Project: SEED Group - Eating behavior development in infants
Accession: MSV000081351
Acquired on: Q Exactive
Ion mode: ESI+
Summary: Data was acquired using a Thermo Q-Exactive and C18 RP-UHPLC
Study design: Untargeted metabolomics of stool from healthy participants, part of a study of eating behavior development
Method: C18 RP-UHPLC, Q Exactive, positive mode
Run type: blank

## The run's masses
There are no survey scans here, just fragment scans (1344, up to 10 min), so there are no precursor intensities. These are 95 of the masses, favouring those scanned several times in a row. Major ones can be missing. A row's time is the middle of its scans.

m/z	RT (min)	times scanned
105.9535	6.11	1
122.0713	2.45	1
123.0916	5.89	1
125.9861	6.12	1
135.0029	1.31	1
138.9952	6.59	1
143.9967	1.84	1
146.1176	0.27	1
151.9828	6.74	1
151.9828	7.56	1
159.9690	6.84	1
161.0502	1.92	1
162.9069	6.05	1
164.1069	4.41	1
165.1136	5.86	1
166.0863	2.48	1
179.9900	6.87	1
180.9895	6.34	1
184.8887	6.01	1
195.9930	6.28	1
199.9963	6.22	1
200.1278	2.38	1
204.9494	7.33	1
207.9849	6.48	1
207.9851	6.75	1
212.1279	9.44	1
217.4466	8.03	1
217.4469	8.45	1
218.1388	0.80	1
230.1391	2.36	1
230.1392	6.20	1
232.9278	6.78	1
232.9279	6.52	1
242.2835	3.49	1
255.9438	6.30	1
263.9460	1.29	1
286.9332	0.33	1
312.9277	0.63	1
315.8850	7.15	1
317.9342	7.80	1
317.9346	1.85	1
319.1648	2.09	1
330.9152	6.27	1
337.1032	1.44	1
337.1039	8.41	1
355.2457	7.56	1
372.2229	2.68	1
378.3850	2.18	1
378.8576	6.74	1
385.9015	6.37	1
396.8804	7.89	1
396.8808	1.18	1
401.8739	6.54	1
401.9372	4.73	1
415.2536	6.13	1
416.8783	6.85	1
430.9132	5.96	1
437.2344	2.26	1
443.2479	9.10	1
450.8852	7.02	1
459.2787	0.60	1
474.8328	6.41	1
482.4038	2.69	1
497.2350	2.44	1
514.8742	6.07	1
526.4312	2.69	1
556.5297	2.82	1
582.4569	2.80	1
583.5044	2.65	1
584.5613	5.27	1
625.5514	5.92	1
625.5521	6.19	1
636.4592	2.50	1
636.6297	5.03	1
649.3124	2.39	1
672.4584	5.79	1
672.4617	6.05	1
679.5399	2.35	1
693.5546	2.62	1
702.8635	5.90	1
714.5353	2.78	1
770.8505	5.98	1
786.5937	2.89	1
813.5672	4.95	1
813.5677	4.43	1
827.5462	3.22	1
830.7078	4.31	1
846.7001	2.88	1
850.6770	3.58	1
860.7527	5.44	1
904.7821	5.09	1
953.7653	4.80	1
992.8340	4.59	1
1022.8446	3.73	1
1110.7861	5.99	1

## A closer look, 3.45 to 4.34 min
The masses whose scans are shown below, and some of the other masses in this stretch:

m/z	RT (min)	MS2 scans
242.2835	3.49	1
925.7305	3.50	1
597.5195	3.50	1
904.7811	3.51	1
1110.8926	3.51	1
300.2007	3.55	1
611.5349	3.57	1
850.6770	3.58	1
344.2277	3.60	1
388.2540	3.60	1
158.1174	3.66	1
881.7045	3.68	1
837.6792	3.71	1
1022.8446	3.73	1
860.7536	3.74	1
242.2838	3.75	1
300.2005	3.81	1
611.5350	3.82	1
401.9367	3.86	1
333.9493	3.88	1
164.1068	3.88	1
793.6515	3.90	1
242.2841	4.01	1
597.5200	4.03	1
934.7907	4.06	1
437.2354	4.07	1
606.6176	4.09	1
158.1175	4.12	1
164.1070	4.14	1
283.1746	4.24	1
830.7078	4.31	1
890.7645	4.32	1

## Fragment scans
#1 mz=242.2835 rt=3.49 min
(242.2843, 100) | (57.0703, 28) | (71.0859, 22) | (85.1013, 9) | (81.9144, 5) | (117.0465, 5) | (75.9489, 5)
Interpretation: Ion formula C16H36N+; adduct and structure open. Estimated probability 1.00.
Fragment ions: 242.2843 C16H36N+ precursor | 85.1013 C6H13+ | 71.0859 C5H11+ | 57.0703 C4H9+

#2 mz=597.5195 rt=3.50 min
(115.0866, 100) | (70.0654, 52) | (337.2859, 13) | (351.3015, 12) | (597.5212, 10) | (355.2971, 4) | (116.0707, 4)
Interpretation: Likely formula C35H68N2O5 ([M+H]+, ion C35H69N2O5+). Estimated probability 0.98.
Fragment ions: 597.5212 C35H69N2O5+ precursor | 351.3015 C21H39N2O2+ | 337.2859 C20H37N2O2+ | 116.0707 C5H10NO2+ | 115.0866 C5H11N2O+ | 70.0654 C4H8N+
Possible structures for C35H68N2O5 [M+H]+ (probability): CCCCCCCCCCCCC(CC(=O)NC(CCCN)C(=O)O)OC(=O)CCCCCCCCCCCC(C)C (in silico), p=0.10 | CC(C)CCCCCCCCCCCC(=O)OC(CCCCCCCCCC(C)C)CC(=O)NC(CCCN)C(=O)O (in silico), p=0.05 | CCCCCCCCCCCCCCC(=O)OC(CCCCCCC)CCCCCCC(=O)NC(CCCN)C(=O)O, p=0.03 | 5-amino-2-(9-undecanoyloxynonadecanoylamino)pentanoic acid, CCCCCCCCCCC(=O)OC(CCCCCCCCCC)CCCCCCCC(=O)NC(CCCN)C(=O)O, p=0.03 | not listed, p=0.79

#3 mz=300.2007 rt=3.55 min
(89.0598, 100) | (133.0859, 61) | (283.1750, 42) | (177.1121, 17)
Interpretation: C12H26O7, seen as [M+NH4]+; assigned to Hexaethylene glycol, OCCOCCOCCOCCOCCOCCO. Estimated probability 0.94.
Fragment ions: 283.1750 C12H27O7+ (NH3 lost) | 133.0859 C6H13O3+ (piece *CCOCCOCCO) | 89.0598 C4H9O2+ (piece *CCOCCO)
Possible structures for C12H26O7 [M+NH4]+ (probability): Hexaethylene glycol, OCCOCCOCCOCCOCCOCCO, p=0.94 | not listed, p=0.06

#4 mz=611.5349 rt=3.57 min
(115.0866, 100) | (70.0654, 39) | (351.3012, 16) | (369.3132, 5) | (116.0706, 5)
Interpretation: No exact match. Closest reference: a known compound, CCCCCCCCCCCCCCC(=O)OC(CCCCCCC)CCCCCCC(=O)NC(CCCN)C(=O)O ([M+H]+ 597.5201), shifted by +14.0157 (+CH2). Formula C36H70N2O5, [M+H]+. The scaffold is a hypothesis.
Fragment ions: 351.3012 C21H39N2O2+ | 116.0706 C5H10NO2+ | 115.0866 C5H11N2O+ | 70.0654 C4H8N+

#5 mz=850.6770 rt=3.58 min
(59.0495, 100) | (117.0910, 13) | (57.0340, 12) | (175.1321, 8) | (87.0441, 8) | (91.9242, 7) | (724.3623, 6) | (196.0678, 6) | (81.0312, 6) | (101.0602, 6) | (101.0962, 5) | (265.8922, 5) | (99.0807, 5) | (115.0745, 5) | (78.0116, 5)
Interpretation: Small ions: 117.0910 C6H13O2+, 101.0962 C6H13O+, 101.0602 C5H9O2+, 99.0807 C6H11O+, 87.0441 C4H7O2+, 59.0495 C3H7O+, 57.0340 C3H5O+. No formula scored well. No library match.

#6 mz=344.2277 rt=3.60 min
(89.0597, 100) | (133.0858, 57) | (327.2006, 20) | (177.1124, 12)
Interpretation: C14H30O8, seen as [M+NH4]+; assigned to heptaethylene glycol, OCCOCCOCCOCCOCCOCCOCCO. Estimated probability 0.96.
Fragment ions: 327.2006 C14H31O8+ (NH3 lost) | 177.1124 C8H17O4+ (piece *CCOCCOCCOCCO) | 133.0858 C6H13O3+ (piece *CCOCCOCCO) | 89.0597 C4H9O2+ (piece *CCOCCO)
Possible structures for C14H30O8 [M+NH4]+ (probability): heptaethylene glycol, OCCOCCOCCOCCOCCOCCOCCO, p=0.96 | not listed, p=0.04

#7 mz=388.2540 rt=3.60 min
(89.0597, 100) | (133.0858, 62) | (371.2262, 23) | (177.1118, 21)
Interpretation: C16H34O9, seen as [M+NH4]+; assigned to Octaethylene glycol, OCCOCCOCCOCCOCCOCCOCCOCCO. Estimated probability 0.90.
Fragment ions: 177.1118 C8H17O4+ (piece *CCOCCOCCOCCO) | 133.0858 C6H13O3+ (piece *CCOCCOCCO) | 89.0597 C4H9O2+ (piece *CCOCCO)
Possible structures for C16H34O9 [M+NH4]+ (probability): Octaethylene glycol, OCCOCCOCCOCCOCCOCCOCCOCCO, p=0.90 | not listed, p=0.10

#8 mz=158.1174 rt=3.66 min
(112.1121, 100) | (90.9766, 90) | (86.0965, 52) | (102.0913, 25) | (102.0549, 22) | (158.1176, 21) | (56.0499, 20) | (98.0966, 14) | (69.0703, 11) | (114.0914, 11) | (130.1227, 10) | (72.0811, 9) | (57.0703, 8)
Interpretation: Likely formula C8H15NO2 ([M+H]+, ion C8H16NO2+). Estimated probability 0.90. Likely class: Carboxylic acids and derivatives.
Fragment ions: 158.1176 C8H16NO2+ precursor | 130.1227 C7H16NO+ (CO lost) | 114.0914 C6H12NO+ (C2H4O lost) | 112.1121 C7H14N+ (CH2O2 lost) | 102.0913 C5H12NO+ (C3H4O lost) | 102.0549 C4H8NO2+ (C4H8 lost) | 98.0966 C6H12N+ (C2H4O2 lost) | 86.0965 C5H12N+ (C3H4O2 lost) | 72.0811 C4H10N+ (C4H6O2 lost) | 69.0703 C5H9+ (C3H7NO2 lost) | 57.0703 C4H9+ | 56.0499 C3H6N+
Possible structures for C8H15NO2 [M+H]+ (probability): 2-(ethenylamino)-4-methylpentanoic acid, C=CNC(CC(C)C)C(=O)O, p=0.07 | 2-methyl-4-(2-methylpropyl)-1,3-oxazolidin-5-one, CC(C)CC1NC(C)OC1=O, p=0.07 | not listed, p=0.86

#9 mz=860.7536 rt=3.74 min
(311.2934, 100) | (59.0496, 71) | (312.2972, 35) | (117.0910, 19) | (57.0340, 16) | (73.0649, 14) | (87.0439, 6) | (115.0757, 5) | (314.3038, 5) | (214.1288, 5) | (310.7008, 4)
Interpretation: Small ions: 117.0910 C6H13O2+, 87.0439 C4H7O2+, 73.0649 C4H9O+, 59.0496 C3H7O+. No formula scored well. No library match.

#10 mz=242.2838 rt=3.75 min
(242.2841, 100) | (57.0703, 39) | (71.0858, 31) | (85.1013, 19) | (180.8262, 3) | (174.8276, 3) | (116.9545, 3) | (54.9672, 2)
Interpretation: Ion formula C16H36N+; adduct and structure open. Estimated probability 1.00.
Fragment ions: 242.2841 C16H36N+ precursor | 85.1013 C6H13+ | 71.0858 C5H11+ | 57.0703 C4H9+

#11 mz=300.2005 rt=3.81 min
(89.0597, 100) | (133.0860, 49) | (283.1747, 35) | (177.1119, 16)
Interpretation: C12H26O7, seen as [M+NH4]+; assigned to Hexaethylene glycol, OCCOCCOCCOCCOCCOCCO. Estimated probability 0.94.
Fragment ions: 283.1747 C12H27O7+ (NH3 lost) | 133.0860 C6H13O3+ (piece *CCOCCOCCO) | 89.0597 C4H9O2+ (piece *CCOCCO)
Possible structures for C12H26O7 [M+NH4]+ (probability): Hexaethylene glycol, OCCOCCOCCOCCOCCOCCO, p=0.94 | not listed, p=0.06

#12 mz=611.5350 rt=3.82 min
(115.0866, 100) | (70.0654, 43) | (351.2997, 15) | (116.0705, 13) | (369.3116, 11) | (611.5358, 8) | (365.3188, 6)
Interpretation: Level 3: related to the [M+H]+ ion of a known compound, CCCCCCCCCCCCCCC(=O)OC(CCCCCCC)CCCCCCC(=O)NC(CCCN)C(=O)O, with +CH2 (+14.0157 Da). Likely C36H70N2O5, observed as [M+H]+. Most simply one more CH2 (methylated form or homolog), position undetermined. Treat the relationship as a lead only.
Fragment ions: 611.5358 C36H71N2O5+ precursor | 369.3116 C21H41N2O3+ | 351.2997 C21H39N2O2+ | 116.0705 C5H10NO2+ | 115.0866 C5H11N2O+ | 70.0654 C4H8N+

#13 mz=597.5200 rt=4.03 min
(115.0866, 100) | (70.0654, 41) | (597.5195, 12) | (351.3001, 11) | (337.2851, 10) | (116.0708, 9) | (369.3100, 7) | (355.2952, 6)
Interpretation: Likely formula C35H68N2O5 ([M+H]+, ion C35H69N2O5+). Estimated probability 0.97.
Fragment ions: 597.5195 C35H69N2O5+ precursor | 369.3100 C21H41N2O3+ | 355.2952 C20H39N2O3+ | 351.3001 C21H39N2O2+ | 337.2851 C20H37N2O2+ | 116.0708 C5H10NO2+ | 115.0866 C5H11N2O+ | 70.0654 C4H8N+
Possible structures for C35H68N2O5 [M+H]+ (probability): CCCCCCCCCCCCC(CC(=O)NC(CCCN)C(=O)O)OC(=O)CCCCCCCCCCCC(C)C (in silico), p=0.10 | CC(C)CCCCCCCCCCCC(=O)OC(CCCCCCCCCC(C)C)CC(=O)NC(CCCN)C(=O)O (in silico), p=0.05 | CCCCCCCCCCCCCCC(=O)OC(CCCCCCC)CCCCCCC(=O)NC(CCCN)C(=O)O, p=0.03 | 5-amino-2-(9-undecanoyloxynonadecanoylamino)pentanoic acid, CCCCCCCCCCC(=O)OC(CCCCCCCCCC)CCCCCCCC(=O)NC(CCCN)C(=O)O, p=0.03 | not listed, p=0.79

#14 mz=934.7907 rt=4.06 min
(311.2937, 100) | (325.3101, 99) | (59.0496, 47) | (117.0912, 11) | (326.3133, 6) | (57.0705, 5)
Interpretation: Small ions: 117.0912 C6H13O2+, 59.0496 C3H7O+. No formula scored well. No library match.

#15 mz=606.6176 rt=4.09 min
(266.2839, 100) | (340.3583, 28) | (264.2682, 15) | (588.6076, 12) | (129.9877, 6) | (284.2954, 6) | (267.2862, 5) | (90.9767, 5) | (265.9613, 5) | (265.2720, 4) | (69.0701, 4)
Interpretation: Ion formula C40H80NO2+; adduct and structure open. Estimated probability 1.00.
Fragment ions: 588.6076 C40H78NO+ (H2O lost) | 340.3583 C22H46NO+ | 284.2954 C18H38NO+ | 266.2839 C18H36N+ | 264.2682 C18H34N+ | 69.0701 C5H9+

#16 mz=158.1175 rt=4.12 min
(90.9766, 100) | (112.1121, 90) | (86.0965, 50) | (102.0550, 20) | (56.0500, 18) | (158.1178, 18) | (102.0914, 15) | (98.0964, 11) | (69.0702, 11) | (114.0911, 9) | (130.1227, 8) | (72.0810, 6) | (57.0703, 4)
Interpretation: Likely formula C8H15NO2 ([M+H]+, ion C8H16NO2+). Estimated probability 0.90.
Fragment ions: 158.1178 C8H16NO2+ precursor | 130.1227 C7H16NO+ (CO lost) | 114.0911 C6H12NO+ (C2H4O lost) | 112.1121 C7H14N+ (CH2O2 lost) | 102.0914 C5H12NO+ (C3H4O lost) | 102.0550 C4H8NO2+ (C4H8 lost) | 98.0964 C6H12N+ (C2H4O2 lost) | 86.0965 C5H12N+ (C3H4O2 lost) | 72.0810 C4H10N+ (C4H6O2 lost) | 69.0702 C5H9+ (C3H7NO2 lost) | 57.0703 C4H9+ | 56.0500 C3H6N+
Possible structures for C8H15NO2 [M+H]+ (probability): 2-(ethenylamino)-4-methylpentanoic acid, C=CNC(CC(C)C)C(=O)O, p=0.07 | 2-methyl-4-(2-methylpropyl)-1,3-oxazolidin-5-one, CC(C)CC1NC(C)OC1=O, p=0.07 | not listed, p=0.86

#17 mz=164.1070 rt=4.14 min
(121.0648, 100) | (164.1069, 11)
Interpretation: Ion formula C10H14NO+; adduct and structure open. Estimated probability 1.00.
Fragment ions: 164.1069 C10H14NO+ precursor | 121.0648 C8H9O+ (C2H5N lost)

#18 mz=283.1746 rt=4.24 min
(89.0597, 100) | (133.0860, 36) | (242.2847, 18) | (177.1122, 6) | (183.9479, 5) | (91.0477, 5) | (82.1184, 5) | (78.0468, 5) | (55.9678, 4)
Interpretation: C12H26O7, seen as [M+H]+; assigned to Hexaethylene glycol, OCCOCCOCCOCCOCCOCCO. Estimated probability 0.92. Likely class: Organooxygen compounds.
Fragment ions: 177.1122 C8H17O4+ (piece *CCOCCOCCOCCO) | 133.0860 C6H13O3+ (piece *CCOCCOCCO) | 89.0597 C4H9O2+ (piece *CCOCCO)
Possible structures for C12H26O7 [M+H]+ (probability): Hexaethylene glycol, OCCOCCOCCOCCOCCOCCO, p=0.92 | not listed, p=0.08

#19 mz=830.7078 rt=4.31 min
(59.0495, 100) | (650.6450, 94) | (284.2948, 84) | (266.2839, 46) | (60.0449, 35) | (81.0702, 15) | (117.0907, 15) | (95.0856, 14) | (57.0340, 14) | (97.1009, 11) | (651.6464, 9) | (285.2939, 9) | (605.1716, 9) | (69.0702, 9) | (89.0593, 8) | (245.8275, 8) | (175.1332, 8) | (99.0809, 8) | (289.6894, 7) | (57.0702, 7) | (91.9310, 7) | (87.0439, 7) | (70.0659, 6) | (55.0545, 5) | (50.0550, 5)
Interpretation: Tentatively the lipid HexCer 42:0;O3 (C48H95NO9, [M+H]+). Estimated probability 0.52.
Fragment ions: 650.6450 C42H84NO3+ | 284.2948 C18H38NO+ | 266.2839 C18H36N+ | 175.1332 C9H19O3+ | 117.0907 C6H13O2+ | 99.0809 C6H11O+ | 97.1009 C7H13+ | 95.0856 C7H11+ | 87.0439 C4H7O2+ | 81.0702 C6H9+ | 70.0659 C4H8N+ | 69.0702 C5H9+ | 60.0449 C2H6NO+ | 59.0495 C3H7O+ | 57.0702 C4H9+ | 57.0340 C3H5O+ | 55.0545 C4H7+

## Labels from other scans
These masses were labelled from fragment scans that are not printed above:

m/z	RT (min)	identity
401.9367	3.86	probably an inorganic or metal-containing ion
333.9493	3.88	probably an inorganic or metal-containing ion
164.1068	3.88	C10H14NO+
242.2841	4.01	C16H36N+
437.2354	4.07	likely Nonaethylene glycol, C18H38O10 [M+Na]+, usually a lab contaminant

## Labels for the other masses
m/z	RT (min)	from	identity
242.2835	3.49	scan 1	C16H36N+
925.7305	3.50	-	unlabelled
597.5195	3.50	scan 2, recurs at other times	probably C35H68N2O5 [M+H]+ (perhaps background, or a peak's tail)
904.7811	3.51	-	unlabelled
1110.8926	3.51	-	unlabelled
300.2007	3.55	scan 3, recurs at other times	Hexaethylene glycol, C12H26O7 [M+NH4]+, usually a lab contaminant (perhaps background, or a peak's tail)
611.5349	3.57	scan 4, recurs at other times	probably C36H70N2O5 [M+H]+ (perhaps background, or a peak's tail)
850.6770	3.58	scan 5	unlabelled
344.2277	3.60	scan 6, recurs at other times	heptaethylene glycol, C14H30O8 [M+NH4]+, usually a lab contaminant (perhaps background, or a peak's tail)
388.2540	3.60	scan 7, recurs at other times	Octaethylene glycol, C16H34O9 [M+NH4]+, usually a lab contaminant (perhaps background, or a peak's tail)
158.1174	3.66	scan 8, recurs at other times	probably C8H15NO2 [M+H]+ (perhaps background, or a peak's tail)
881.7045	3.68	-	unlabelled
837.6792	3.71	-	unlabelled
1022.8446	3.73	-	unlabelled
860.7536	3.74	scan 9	unlabelled
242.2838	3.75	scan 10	C16H36N+
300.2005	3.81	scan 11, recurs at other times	Hexaethylene glycol, C12H26O7 [M+NH4]+, usually a lab contaminant (perhaps background, or a peak's tail)
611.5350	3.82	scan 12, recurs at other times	probably C36H70N2O5 [M+H]+ (perhaps background, or a peak's tail)
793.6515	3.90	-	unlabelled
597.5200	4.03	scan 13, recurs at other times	probably C35H68N2O5 [M+H]+ (perhaps background, or a peak's tail)
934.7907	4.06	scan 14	unlabelled
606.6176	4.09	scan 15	C40H80NO2+
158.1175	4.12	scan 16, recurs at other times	probably C8H15NO2 [M+H]+ (perhaps background, or a peak's tail)
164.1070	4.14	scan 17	C10H14NO+
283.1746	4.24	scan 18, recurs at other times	Hexaethylene glycol, C12H26O7 [M+H]+, usually a lab contaminant (perhaps background, or a peak's tail)
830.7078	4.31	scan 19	tentatively HexCer 42:0;O3, C48H95NO9 [M+H]+
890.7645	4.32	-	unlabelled